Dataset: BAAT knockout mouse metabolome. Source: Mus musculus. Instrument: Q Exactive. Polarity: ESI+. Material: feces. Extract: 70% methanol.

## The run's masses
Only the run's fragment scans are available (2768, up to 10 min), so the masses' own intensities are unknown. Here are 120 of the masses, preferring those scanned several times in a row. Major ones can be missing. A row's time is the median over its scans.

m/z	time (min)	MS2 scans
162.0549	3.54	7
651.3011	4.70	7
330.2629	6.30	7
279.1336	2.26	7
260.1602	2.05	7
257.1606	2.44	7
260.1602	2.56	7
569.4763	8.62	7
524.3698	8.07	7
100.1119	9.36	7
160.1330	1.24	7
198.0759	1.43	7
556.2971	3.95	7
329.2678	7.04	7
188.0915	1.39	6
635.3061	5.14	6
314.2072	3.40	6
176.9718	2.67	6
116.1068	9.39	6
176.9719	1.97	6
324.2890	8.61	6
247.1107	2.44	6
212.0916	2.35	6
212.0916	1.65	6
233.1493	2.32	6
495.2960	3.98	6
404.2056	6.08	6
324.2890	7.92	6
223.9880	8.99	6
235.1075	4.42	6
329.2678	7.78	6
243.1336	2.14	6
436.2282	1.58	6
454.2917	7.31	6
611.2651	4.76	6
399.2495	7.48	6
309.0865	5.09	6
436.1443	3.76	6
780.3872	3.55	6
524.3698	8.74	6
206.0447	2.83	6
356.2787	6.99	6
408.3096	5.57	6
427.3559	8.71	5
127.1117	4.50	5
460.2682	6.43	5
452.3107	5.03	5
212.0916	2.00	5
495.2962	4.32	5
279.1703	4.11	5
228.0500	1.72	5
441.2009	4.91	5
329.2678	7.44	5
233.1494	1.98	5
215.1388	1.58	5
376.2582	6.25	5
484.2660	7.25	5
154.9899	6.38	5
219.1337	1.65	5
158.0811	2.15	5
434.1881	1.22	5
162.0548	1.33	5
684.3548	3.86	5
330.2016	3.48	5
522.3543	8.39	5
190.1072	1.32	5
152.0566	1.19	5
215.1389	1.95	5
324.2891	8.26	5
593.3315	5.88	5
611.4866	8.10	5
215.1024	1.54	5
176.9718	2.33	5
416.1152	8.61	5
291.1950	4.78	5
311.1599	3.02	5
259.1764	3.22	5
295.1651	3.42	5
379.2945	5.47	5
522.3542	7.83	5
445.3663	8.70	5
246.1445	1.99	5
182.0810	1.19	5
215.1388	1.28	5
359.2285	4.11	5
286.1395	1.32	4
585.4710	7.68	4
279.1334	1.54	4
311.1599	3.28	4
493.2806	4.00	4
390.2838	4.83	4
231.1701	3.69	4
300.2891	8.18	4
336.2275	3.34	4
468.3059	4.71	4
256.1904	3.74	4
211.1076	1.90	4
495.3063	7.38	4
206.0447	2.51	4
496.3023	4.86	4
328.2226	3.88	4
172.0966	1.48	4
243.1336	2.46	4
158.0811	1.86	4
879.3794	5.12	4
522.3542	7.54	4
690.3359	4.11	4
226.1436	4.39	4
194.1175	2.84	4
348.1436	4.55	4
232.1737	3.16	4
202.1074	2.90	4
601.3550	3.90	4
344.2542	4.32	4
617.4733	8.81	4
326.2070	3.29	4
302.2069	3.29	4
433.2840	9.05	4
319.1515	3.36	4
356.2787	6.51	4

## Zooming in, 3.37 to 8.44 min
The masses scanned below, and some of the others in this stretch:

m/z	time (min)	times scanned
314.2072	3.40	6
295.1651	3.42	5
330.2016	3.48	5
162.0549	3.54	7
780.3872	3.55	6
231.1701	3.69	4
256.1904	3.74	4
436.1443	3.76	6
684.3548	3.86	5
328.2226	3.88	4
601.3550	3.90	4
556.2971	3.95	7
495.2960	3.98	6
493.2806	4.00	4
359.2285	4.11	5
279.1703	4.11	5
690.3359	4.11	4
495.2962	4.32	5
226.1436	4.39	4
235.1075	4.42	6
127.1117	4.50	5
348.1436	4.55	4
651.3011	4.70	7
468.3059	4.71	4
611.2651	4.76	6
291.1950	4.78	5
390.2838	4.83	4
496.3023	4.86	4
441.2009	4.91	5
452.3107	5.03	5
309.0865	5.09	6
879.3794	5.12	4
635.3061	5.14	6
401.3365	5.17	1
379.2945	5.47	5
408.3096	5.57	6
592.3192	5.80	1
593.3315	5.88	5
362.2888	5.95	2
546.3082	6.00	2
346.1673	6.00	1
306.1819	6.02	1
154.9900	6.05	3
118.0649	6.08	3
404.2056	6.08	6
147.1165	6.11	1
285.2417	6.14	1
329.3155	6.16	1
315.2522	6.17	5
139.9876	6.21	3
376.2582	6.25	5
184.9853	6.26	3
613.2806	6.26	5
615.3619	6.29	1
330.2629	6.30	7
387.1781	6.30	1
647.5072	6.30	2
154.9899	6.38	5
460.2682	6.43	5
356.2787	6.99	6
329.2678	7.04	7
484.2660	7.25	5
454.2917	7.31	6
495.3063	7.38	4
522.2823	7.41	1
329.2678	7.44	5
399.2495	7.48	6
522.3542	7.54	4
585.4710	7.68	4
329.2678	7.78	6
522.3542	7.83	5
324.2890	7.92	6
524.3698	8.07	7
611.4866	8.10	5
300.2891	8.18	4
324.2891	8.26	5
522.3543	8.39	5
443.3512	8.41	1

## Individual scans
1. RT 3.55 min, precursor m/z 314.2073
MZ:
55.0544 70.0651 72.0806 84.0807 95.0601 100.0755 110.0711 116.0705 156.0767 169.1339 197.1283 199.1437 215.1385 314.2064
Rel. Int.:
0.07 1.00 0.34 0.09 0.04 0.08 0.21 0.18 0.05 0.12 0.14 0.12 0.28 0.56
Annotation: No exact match. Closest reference: Val-pro-pro, CC(C)C(N)C(=O)N1CCCC1C(=O)N1CCCC1C(=O)O ([M+H]+ 312.1918), shifted by +2.0157 (+H2). 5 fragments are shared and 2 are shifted. Likely C15H27N3O4, observed as [M+H]+. Reads as two more hydrogens (a reduced form). The scaffold is a hypothesis.
Peak formulas, by exact mass: m/z 55.0544 C4H7+ | m/z 70.0651 C4H8N+ | m/z 72.0806 C4H10N+ | m/z 100.0755 C5H10NO+ | m/z 116.0705 C5H10NO2+ | m/z 169.1339 C9H17N2O+ | m/z 215.1385 C10H19N2O3+ loss of C5H9NO | m/z 314.2064 C15H28N3O4+ precursor

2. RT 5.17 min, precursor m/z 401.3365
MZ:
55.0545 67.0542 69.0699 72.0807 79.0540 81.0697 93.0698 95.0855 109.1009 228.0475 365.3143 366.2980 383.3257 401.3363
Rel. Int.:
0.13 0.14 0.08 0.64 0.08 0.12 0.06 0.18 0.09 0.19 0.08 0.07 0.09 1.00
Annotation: Ion C22H45N2O4+, likely [M+H]+ of C22H44N2O4; structure open. Confidence 0.88.
Peak formulas, by exact mass: m/z 55.0545 C4H7+ | m/z 67.0542 C5H7+ | m/z 69.0699 C5H9+ | m/z 72.0807 C4H10N+ | m/z 79.0540 C6H7+ | m/z 81.0697 C6H9+ | m/z 93.0698 C7H9+ | m/z 95.0855 C7H11+ | m/z 109.1009 C8H13+ | m/z 365.3143 C22H41N2O2+ loss of 2 H2O | m/z 383.3257 C22H43N2O3+ loss of H2O | m/z 401.3363 C22H45N2O4+ precursor

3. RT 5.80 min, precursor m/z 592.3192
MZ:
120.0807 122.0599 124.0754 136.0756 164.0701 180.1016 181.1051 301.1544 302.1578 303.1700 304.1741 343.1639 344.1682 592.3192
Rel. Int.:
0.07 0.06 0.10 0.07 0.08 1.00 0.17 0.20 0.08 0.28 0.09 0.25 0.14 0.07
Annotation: By mass alone: 136.0756 C8H10NO+, 124.0754 C7H10NO+, 122.0599 C7H8NO+, 120.0807 C8H10N+. No formula scored well. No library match.

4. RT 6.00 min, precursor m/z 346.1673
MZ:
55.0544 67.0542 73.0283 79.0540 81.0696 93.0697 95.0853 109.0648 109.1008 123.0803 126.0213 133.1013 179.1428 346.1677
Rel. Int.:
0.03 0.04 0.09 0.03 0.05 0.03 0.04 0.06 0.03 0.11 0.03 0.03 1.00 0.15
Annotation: Ion formula probably C16H28NO5S+. Confidence 0.89.
Peak formulas, by exact mass: m/z 73.0283 C3H5O2+ | m/z 81.0696 C6H9+ | m/z 95.0853 C7H11+ | m/z 109.0648 C7H9O+ | m/z 123.0803 C8H11O+ | m/z 179.1428 C12H19O+ | m/z 346.1677 C16H28NO5S+ precursor

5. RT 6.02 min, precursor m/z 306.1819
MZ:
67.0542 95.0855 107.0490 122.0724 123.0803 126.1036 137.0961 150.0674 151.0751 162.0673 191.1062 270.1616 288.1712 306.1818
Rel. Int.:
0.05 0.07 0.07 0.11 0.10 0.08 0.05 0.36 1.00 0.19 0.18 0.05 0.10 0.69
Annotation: By mass alone: 123.0803 C8H11O+, 107.0490 C7H7O+, 95.0855 C7H11+. Formula candidates: C15H29ClNO3+ 0.17. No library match.

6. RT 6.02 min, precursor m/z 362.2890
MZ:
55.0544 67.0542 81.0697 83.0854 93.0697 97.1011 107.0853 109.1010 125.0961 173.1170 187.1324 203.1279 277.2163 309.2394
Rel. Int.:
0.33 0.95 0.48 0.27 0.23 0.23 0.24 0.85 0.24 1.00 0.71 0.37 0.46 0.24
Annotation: Ion C19H40NO5+, likely [M+NH4]+ of C19H36O5; structure open. Confidence 0.99. Likely class: Fatty Acyls.
Peak formulas, by exact mass: m/z 55.0544 C4H7+ | m/z 67.0542 C5H7+ | m/z 81.0697 C6H9+ | m/z 83.0854 C6H11+ | m/z 93.0697 C7H9+ | m/z 97.1011 C7H13+ | m/z 107.0853 C8H11+ | m/z 109.1010 C8H13+ | m/z 125.0961 C8H13O+ | m/z 173.1170 C9H17O3+ | m/z 187.1324 C10H19O3+ | m/z 203.1279 C10H19O4+ | m/z 277.2163 C18H29O2+

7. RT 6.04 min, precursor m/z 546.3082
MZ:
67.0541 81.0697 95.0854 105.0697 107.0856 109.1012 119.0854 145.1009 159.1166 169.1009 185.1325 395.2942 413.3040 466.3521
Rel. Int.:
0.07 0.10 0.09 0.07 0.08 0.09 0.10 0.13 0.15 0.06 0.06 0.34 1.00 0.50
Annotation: The ion is C27H48NO8S+.

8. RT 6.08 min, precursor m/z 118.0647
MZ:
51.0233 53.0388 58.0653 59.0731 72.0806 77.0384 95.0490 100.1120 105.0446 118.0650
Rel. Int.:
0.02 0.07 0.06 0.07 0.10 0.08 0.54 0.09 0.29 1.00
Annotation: Ion formula probably C8H8N+.

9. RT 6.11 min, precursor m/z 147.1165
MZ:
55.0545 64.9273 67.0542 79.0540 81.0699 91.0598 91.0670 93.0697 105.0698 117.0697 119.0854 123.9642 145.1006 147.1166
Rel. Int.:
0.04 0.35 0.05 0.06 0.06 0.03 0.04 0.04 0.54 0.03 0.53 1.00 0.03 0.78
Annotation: The ion is C11H15+.

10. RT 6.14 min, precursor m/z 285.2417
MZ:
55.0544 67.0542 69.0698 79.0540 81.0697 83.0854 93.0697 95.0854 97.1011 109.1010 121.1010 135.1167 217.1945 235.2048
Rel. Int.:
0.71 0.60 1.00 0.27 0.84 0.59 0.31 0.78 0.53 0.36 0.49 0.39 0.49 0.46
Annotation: The ion is C17H33O3+. Confidence 1.00. Likely class: Fatty Acyls.
Peak formulas, by exact mass: m/z 55.0544 C4H7+ | m/z 67.0542 C5H7+ | m/z 69.0698 C5H9+ | m/z 79.0540 C6H7+ | m/z 81.0697 C6H9+ | m/z 83.0854 C6H11+ | m/z 93.0697 C7H9+ | m/z 95.0854 C7H11+ | m/z 97.1011 C7H13+ | m/z 109.1010 C8H13+ | m/z 121.1010 C9H13+ | m/z 135.1167 C10H15+ | m/z 217.1945 C16H25+ | m/z 235.2048 C16H27O+

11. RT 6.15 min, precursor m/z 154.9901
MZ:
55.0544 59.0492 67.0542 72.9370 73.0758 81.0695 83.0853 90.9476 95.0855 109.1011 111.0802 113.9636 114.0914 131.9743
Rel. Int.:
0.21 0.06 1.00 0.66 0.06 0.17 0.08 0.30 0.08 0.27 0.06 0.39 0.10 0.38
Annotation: Reads as iron adduct ion (FeC4H7N2O+). Confidence 0.95.

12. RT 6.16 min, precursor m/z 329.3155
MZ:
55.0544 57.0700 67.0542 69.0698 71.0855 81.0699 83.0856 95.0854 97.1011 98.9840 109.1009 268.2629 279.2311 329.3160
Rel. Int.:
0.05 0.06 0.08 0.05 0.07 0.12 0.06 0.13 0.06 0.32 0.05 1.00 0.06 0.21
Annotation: [M+H]+ of C19H40N2O2; probably N,N-dimethyl-3-(tetradecanoylamino)propan-1-amine oxide, CCCCCCCCCCCCCC(=O)NCCC[N+](C)(C)[O-] or a near isomer. Confidence 0.74. Likely class: Fatty Acyls.
Peak formulas, by exact mass: m/z 55.0544 C4H7+ | m/z 57.0700 C4H9+ | m/z 67.0542 C5H7+ | m/z 69.0698 C5H9+ | m/z 71.0855 C5H11+ | m/z 81.0699 C6H9+ | m/z 83.0856 C6H11+ | m/z 95.0854 C7H11+ | m/z 97.1011 C7H13+ | m/z 109.1009 C8H13+ | m/z 268.2629 C17H34NO+ loss of C2H7NO | m/z 329.3160 C19H41N2O2+ precursor

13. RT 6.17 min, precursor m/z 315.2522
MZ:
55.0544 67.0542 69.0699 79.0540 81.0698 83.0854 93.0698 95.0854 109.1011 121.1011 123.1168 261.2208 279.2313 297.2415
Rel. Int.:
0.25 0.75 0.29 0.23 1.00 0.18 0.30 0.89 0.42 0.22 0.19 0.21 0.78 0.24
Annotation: Tentatively the lipid FA 18:1;O2 (C18H34O4, [M+H]+). Confidence 0.55.
Peak formulas, by exact mass: m/z 55.0544 C4H7+ | m/z 67.0542 C5H7+ | m/z 69.0699 C5H9+ | m/z 79.0540 C6H7+ | m/z 81.0698 C6H9+ | m/z 83.0854 C6H11+ | m/z 93.0698 C7H9+ | m/z 95.0854 C7H11+ | m/z 109.1011 C8H13+ | m/z 121.1011 C9H13+ | m/z 123.1168 C9H15+ | m/z 261.2208 C18H29O+ loss of 3 H2O | m/z 279.2313 C18H31O2+ loss of 2 H2O | m/z 297.2415 C18H33O3+ loss of H2O

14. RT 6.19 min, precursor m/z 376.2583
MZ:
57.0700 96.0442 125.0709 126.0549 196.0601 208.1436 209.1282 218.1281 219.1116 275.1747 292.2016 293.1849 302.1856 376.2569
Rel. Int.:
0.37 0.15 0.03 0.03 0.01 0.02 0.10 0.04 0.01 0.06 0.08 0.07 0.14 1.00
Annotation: [M+H]+ of C21H33N3O3, probably CC(C)(C)C(=O)Nc1cc(NC(=O)C(C)(C)C)cc(NC(=O)C(C)(C)C)c1. Confidence 0.73. Likely class: Benzene and substituted derivatives.
Peak formulas, by exact mass: m/z 57.0700 C4H9+ | m/z 96.0442 C5H6NO+ | m/z 125.0709 C6H9N2O+ | m/z 126.0549 C6H8NO2+ | m/z 208.1436 C11H18N3O+ | m/z 209.1282 C11H17N2O2+ | m/z 218.1281 C12H16N3O+ | m/z 275.1747 C16H23N2O2+ | m/z 292.2016 C16H26N3O2+ loss of C5H8O | m/z 293.1849 C16H25N2O3+ loss of C5H9N | m/z 302.1856 C17H24N3O2+ loss of C4H10O | m/z 376.2569 C21H34N3O3+ precursor
Possible structures for C21H33N3O3 [M+H]+ (probability): CC(C)(C)C(=O)Nc1cc(NC(=O)C(C)(C)C)cc(NC(=O)C(C)(C)C)c1 (73%) | something else (27%)

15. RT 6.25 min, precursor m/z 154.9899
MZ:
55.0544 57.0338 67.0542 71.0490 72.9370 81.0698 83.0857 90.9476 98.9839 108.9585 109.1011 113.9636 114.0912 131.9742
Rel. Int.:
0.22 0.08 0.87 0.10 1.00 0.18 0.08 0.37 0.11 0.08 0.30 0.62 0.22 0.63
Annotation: Reads as iron adduct ion (FeC4H7N2O+). Confidence 0.95.

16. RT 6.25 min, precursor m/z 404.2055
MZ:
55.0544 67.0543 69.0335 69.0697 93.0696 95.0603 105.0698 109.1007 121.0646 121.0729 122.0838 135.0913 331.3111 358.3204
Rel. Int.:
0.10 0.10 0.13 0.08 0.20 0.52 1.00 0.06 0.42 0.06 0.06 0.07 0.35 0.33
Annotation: Ion C22H30NO6+, likely [M+NH4]+ of C22H26O6; structure open. Confidence 0.74.
Peak formulas, by exact mass: m/z 55.0544 C4H7+ | m/z 67.0543 C5H7+ | m/z 69.0335 C4H5O+ | m/z 69.0697 C5H9+ | m/z 93.0696 C7H9+ | m/z 105.0698 C8H9+ | m/z 109.1007 C8H13+ | m/z 121.0646 C8H9O+
Possible structures for C22H26O6 [M+NH4]+ (probability): Cc1ccc(C2OC3COC(c4ccc(C)cc4)OC3C(C(O)CO)O2)cc1 (33%) | Cc1ccc(C2OCC(C3OC(c4ccc(C)cc4)OC3C(O)CO)O2)cc1 (4%) | Cc1ccc(C2OCC(C(O)C(O)C3COC(c4ccc(C)cc4)O3)O2)cc1 (4%) | Cc1cccc(C2OC3COC(c4cccc(C)c4)OC3C(C(O)CO)O2)c1 (3%) | something else (56%)

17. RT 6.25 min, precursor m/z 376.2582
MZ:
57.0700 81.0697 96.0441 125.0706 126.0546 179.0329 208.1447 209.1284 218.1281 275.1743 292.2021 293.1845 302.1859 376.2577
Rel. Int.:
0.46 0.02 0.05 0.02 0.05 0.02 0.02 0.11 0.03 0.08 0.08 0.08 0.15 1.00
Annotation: [M+H]+ of C21H33N3O3, probably CC(C)(C)C(=O)Nc1cc(NC(=O)C(C)(C)C)cc(NC(=O)C(C)(C)C)c1. Confidence 0.73. Likely class: Benzene and substituted derivatives.
Peak formulas, by exact mass: m/z 57.0700 C4H9+ | m/z 81.0697 C6H9+ | m/z 96.0441 C5H6NO+ | m/z 125.0706 C6H9N2O+ | m/z 126.0546 C6H8NO2+ | m/z 208.1447 C11H18N3O+ | m/z 209.1284 C11H17N2O2+ | m/z 218.1281 C12H16N3O+ | m/z 275.1743 C16H23N2O2+ | m/z 292.2021 C16H26N3O2+ loss of C5H8O | m/z 293.1845 C16H25N2O3+ loss of C5H9N | m/z 302.1859 C17H24N3O2+ loss of C4H10O | m/z 376.2577 C21H34N3O3+ precursor
Possible structures for C21H33N3O3 [M+H]+ (probability): CC(C)(C)C(=O)Nc1cc(NC(=O)C(C)(C)C)cc(NC(=O)C(C)(C)C)c1 (73%) | something else (27%)

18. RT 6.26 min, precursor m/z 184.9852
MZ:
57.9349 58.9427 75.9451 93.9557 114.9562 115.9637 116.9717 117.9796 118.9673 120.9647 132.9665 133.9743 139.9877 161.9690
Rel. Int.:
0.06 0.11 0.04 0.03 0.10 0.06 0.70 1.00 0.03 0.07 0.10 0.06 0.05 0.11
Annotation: Reads as inorganic or metal-containing ion. Confidence 0.80.

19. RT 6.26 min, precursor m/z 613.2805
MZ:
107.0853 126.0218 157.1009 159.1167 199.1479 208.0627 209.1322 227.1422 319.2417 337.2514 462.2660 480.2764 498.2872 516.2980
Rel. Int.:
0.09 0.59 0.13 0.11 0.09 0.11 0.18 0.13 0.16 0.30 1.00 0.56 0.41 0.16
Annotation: The ion is C26H49N2O10S2+. Confidence 0.97. Likely class: Steroids and steroid derivatives.
Peak formulas, by exact mass: m/z 107.0853 C8H11+ | m/z 126.0218 C2H8NO3S+ | m/z 157.1009 C12H13+ | m/z 159.1167 C12H15+ | m/z 199.1479 C15H19+ | m/z 227.1422 C16H19O+ | m/z 516.2980 C26H46NO7S+ loss of H3NO3S

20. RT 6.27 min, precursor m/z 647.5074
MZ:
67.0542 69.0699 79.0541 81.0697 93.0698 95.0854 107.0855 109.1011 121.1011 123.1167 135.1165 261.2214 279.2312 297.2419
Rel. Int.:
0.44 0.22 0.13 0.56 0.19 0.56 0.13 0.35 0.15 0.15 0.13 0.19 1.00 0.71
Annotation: Ion formula probably C36H71O9+. Another ion of the same compound would help confirm this. Confidence 0.83.
Peak formulas, by exact mass: m/z 67.0542 C5H7+ | m/z 69.0699 C5H9+ | m/z 79.0541 C6H7+ | m/z 81.0697 C6H9+ | m/z 93.0698 C7H9+ | m/z 95.0854 C7H11+ | m/z 107.0855 C8H11+ | m/z 109.1011 C8H13+ | m/z 121.1011 C9H13+ | m/z 123.1167 C9H15+ | m/z 135.1165 C10H15+ | m/z 261.2214 C18H29O+ | m/z 279.2312 C18H31O2+ | m/z 297.2419 C18H33O3+

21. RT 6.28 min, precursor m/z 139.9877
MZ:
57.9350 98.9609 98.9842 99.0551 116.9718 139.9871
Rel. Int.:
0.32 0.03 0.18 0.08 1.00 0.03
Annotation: Reads as inorganic or metal-containing ion. Confidence 0.80.

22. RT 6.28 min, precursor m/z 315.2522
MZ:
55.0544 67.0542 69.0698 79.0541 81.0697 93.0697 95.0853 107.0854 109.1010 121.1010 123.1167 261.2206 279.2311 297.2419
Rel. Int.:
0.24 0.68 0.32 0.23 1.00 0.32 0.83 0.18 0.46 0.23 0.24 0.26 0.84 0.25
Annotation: Tentatively the lipid FA 18:1;O2 (C18H34O4, [M+H]+). Confidence 0.55.
Peak formulas, by exact mass: m/z 55.0544 C4H7+ | m/z 67.0542 C5H7+ | m/z 69.0698 C5H9+ | m/z 79.0541 C6H7+ | m/z 81.0697 C6H9+ | m/z 93.0697 C7H9+ | m/z 95.0853 C7H11+ | m/z 107.0854 C8H11+ | m/z 109.1010 C8H13+ | m/z 121.1010 C9H13+ | m/z 123.1167 C9H15+ | m/z 261.2206 C18H29O+ loss of 3 H2O | m/z 279.2311 C18H31O2+ loss of 2 H2O | m/z 297.2419 C18H33O3+ loss of H2O

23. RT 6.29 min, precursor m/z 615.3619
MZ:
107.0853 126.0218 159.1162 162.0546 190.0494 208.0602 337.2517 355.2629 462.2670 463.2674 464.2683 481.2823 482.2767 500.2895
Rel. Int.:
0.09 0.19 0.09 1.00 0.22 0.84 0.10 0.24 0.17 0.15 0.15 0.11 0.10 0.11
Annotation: Ion formula probably C34H51N2O8+. Confidence 0.54.
Peak formulas, by exact mass: m/z 107.0853 C8H11+ | m/z 159.1162 C12H15+ | m/z 162.0546 C9H8NO2+ | m/z 190.0494 C10H8NO3+ | m/z 208.0602 C10H10NO4+ | m/z 337.2517 C24H33O+ | m/z 355.2629 C24H35O2+ | m/z 463.2674 C26H39O7+ | m/z 500.2895 C33H40O4+•

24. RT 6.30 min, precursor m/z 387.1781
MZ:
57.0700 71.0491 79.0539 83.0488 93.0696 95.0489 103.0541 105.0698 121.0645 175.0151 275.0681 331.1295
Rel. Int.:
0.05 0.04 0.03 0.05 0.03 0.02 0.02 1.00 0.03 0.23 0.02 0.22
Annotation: Ion formula probably C22H27O6+. Confidence 0.64.
Peak formulas, by exact mass: m/z 57.0700 C4H9+ | m/z 83.0488 C5H7O+ | m/z 105.0698 C8H9+
Possible structures for C22H26O6 [M+H]+ (probability): Cc1ccc(C2OC3COC(c4ccc(C)cc4)OC3C(C(O)CO)O2)cc1 (49%) | something else (51%)

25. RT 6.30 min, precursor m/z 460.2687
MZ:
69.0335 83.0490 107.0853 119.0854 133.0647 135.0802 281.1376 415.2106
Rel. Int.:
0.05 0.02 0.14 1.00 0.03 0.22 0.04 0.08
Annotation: Formula candidates: C26H38NO6+ 0.88. Assuming C26H38NO6+: fragment formulas: 415.2106 C24H31O6+, 135.0802 C9H11O+, 119.0854 C9H11+, 107.0853 C8H11+, 69.0335 C4H5O+. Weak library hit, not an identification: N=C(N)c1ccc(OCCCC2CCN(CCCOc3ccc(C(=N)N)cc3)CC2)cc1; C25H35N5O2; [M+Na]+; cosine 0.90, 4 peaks.

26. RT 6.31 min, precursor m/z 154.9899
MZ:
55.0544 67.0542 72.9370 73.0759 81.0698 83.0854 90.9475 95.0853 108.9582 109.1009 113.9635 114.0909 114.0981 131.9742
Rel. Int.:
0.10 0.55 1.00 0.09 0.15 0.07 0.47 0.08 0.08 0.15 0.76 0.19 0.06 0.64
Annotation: Reads as iron adduct ion (FeC4H7N2O+). Confidence 0.95.

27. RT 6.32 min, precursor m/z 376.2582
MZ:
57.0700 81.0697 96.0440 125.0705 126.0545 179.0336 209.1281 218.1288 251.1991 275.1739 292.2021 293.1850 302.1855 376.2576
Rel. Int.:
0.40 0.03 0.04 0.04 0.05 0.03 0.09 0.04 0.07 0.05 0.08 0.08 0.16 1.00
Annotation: Tentatively CC(C)(C)C(=O)Nc1cc(NC(=O)C(C)(C)C)cc(NC(=O)C(C)(C)C)c1 (C21H33N3O3, [M+H]+). Confidence 0.60.
Peak formulas, by exact mass: m/z 57.0700 C4H9+ | m/z 81.0697 C6H9+ | m/z 96.0440 C5H6NO+ | m/z 125.0705 C6H9N2O+ | m/z 126.0545 C6H8NO2+ | m/z 209.1281 C11H17N2O2+ | m/z 218.1288 C12H16N3O+ | m/z 251.1991 C14H25N3O+• | m/z 275.1739 C16H23N2O2+ | m/z 292.2021 C16H26N3O2+ loss of C5H8O | m/z 293.1850 C16H25N2O3+ loss of C5H9N | m/z 302.1855 C17H24N3O2+ loss of C4H10O | m/z 376.2576 C21H34N3O3+ precursor
Possible structures for C21H33N3O3 [M+H]+ (probability): CC(C)(C)C(=O)Nc1cc(NC(=O)C(C)(C)C)cc(NC(=O)C(C)(C)C)c1 (60%) | N-[3,5-bis(2-methylbutanoylamino)phenyl]-2-methylbutanamide, CCC(C)C(=O)Nc1cc(NC(=O)C(C)CC)cc(NC(=O)C(C)CC)c1 (4%) | something else (36%)

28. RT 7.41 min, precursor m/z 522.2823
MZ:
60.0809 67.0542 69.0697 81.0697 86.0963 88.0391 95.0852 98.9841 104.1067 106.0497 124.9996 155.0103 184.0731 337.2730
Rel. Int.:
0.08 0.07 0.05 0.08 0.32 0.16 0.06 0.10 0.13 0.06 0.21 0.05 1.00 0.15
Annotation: Formula candidates: C24H45NO9P+ 0.63. The first would be C24H44NO9P as [M+H]+. Assuming C24H45NO9P+: fragment formulas: 337.2730 C21H37O3+, 184.0731 C5H15NO4P+, 155.0103 C3H8O5P+, 124.9996 C2H6O4P+, 106.0497 C3H8NO3+, 104.1067 C5H14NO+, 98.9841 H4O4P+, 95.0852 C7H11+, 88.0391 C3H6NO2+, 86.0963 C5H12N+, 81.0697 C6H9+, 69.0697 C5H9+, 67.0542 C5H7+, 60.0809 C3H10N+. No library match.

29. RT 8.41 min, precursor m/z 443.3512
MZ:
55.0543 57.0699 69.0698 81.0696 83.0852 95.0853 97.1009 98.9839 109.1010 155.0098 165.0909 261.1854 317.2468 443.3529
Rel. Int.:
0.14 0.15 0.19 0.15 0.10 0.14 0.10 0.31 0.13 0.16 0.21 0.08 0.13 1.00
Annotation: Ion formula probably C29H47O3+. Confidence 0.54.
Peak formulas, by exact mass: m/z 55.0543 C4H7+ | m/z 57.0699 C4H9+ | m/z 69.0698 C5H9+ | m/z 81.0696 C6H9+ | m/z 83.0852 C6H11+ | m/z 95.0853 C7H11+ | m/z 97.1009 C7H13+ | m/z 109.1010 C8H13+ | m/z 165.0909 C10H13O2+ | m/z 261.1854 C17H25O2+ | m/z 317.2468 C21H33O2+ | m/z 443.3529 C29H47O3+ precursor
Possible structures for C29H46O3 [M+H]+ (probability): CC(C)CCCC(C)C1CCC2C3CCC4(O)CC5OC(=O)C=C5CC4(C)C3CCC12C (16%) | CC(=CC(=O)C1=C(C)C(=O)C(C)=C(C)C1=O)CCCC(C)CCCC(C)CCCC(C)C (6%) | CC(C)CCCC(C)C1CCC2C3CC(=O)C4CC5OC(=O)CC5CC4(C)C3CCC12C (4%) | CCC(C(C)C)C1OC1C(C)C1CCC2C3CC(=O)C4CC5OC5CC4(C)C3CCC12C (3%) | something else (71%)

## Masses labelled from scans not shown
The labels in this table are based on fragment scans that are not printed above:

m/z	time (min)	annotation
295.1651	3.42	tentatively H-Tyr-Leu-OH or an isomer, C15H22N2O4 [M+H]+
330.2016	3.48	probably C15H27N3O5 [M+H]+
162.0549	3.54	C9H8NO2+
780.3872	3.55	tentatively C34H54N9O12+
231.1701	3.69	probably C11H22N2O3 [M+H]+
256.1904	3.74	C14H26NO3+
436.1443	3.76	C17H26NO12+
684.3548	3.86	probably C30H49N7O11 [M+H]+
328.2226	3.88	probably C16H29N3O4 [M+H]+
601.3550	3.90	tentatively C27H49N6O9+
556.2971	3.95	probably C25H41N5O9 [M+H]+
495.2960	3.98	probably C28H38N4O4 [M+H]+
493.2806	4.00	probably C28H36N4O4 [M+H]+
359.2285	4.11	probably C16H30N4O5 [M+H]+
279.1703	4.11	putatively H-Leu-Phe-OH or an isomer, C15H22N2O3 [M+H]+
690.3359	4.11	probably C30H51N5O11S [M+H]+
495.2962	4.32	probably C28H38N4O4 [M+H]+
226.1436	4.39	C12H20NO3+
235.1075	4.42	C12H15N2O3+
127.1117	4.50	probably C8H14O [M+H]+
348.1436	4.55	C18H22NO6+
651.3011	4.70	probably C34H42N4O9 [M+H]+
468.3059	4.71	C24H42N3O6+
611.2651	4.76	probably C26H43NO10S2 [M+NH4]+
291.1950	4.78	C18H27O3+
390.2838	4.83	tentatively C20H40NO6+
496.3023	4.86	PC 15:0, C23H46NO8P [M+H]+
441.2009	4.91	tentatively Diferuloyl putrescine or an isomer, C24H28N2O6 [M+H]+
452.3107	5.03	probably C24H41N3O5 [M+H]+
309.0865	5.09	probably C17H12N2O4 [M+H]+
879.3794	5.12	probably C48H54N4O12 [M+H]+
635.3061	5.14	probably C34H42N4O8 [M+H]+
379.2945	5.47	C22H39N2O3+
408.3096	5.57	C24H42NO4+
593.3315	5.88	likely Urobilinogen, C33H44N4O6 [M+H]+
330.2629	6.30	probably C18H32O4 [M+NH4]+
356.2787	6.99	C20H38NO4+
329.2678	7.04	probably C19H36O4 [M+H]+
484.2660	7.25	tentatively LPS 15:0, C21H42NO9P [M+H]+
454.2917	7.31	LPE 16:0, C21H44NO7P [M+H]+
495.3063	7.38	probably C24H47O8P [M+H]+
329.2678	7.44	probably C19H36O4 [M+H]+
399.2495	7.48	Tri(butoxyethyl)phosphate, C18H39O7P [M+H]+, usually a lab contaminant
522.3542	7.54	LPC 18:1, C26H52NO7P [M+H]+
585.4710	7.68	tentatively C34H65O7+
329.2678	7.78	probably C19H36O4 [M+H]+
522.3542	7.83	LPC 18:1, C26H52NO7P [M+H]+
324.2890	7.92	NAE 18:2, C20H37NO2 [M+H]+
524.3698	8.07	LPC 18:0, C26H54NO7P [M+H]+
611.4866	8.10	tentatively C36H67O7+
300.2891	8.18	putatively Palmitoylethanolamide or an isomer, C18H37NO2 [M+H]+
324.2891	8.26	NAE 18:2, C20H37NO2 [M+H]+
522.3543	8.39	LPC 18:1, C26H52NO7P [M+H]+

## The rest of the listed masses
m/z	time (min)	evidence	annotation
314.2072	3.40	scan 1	probably C15H27N3O4 [M+H]+
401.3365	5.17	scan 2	probably C22H44N2O4 [M+H]+
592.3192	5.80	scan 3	not assigned
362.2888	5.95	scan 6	probably C19H36O5 [M+NH4]+
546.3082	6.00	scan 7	probably C27H48NO8S+
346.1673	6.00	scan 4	tentatively C16H28NO5S+
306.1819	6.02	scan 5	not assigned
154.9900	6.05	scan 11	probably an iron adduct ion
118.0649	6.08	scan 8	tentatively C8H8N+
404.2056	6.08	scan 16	probably C22H26O6 [M+NH4]+
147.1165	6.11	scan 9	probably C11H15+
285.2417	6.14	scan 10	C17H33O3+
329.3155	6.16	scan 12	likely N,N-dimethyl-3-(tetradecanoylamino)propan-1-amine oxide or an isomer, C19H40N2O2 [M+H]+, usually a lab contaminant
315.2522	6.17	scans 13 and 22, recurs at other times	tentatively FA 18:1;O2, C18H34O4 [M+H]+ (perhaps background, or a peak's tail)
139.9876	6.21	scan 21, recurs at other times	probably an inorganic or metal-containing ion (perhaps background, or a peak's tail)
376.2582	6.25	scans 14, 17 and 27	likely CC(C)(C)C(=O)Nc1cc(NC(=O)C(C)(C)C)cc(NC(=O)C(C)(C)C)c1, C21H33N3O3 [M+H]+, usually a lab contaminant
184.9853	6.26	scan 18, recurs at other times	probably an inorganic or metal-containing ion (perhaps background, or a peak's tail)
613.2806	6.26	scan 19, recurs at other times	C26H49N2O10S2+ (perhaps background, or a peak's tail)
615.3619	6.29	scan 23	tentatively C34H51N2O8+
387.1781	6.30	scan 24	tentatively C22H27O6+
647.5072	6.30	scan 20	tentatively C36H71O9+
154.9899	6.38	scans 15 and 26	probably an iron adduct ion
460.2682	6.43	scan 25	not assigned
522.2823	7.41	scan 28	not assigned
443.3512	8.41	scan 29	tentatively C29H47O3+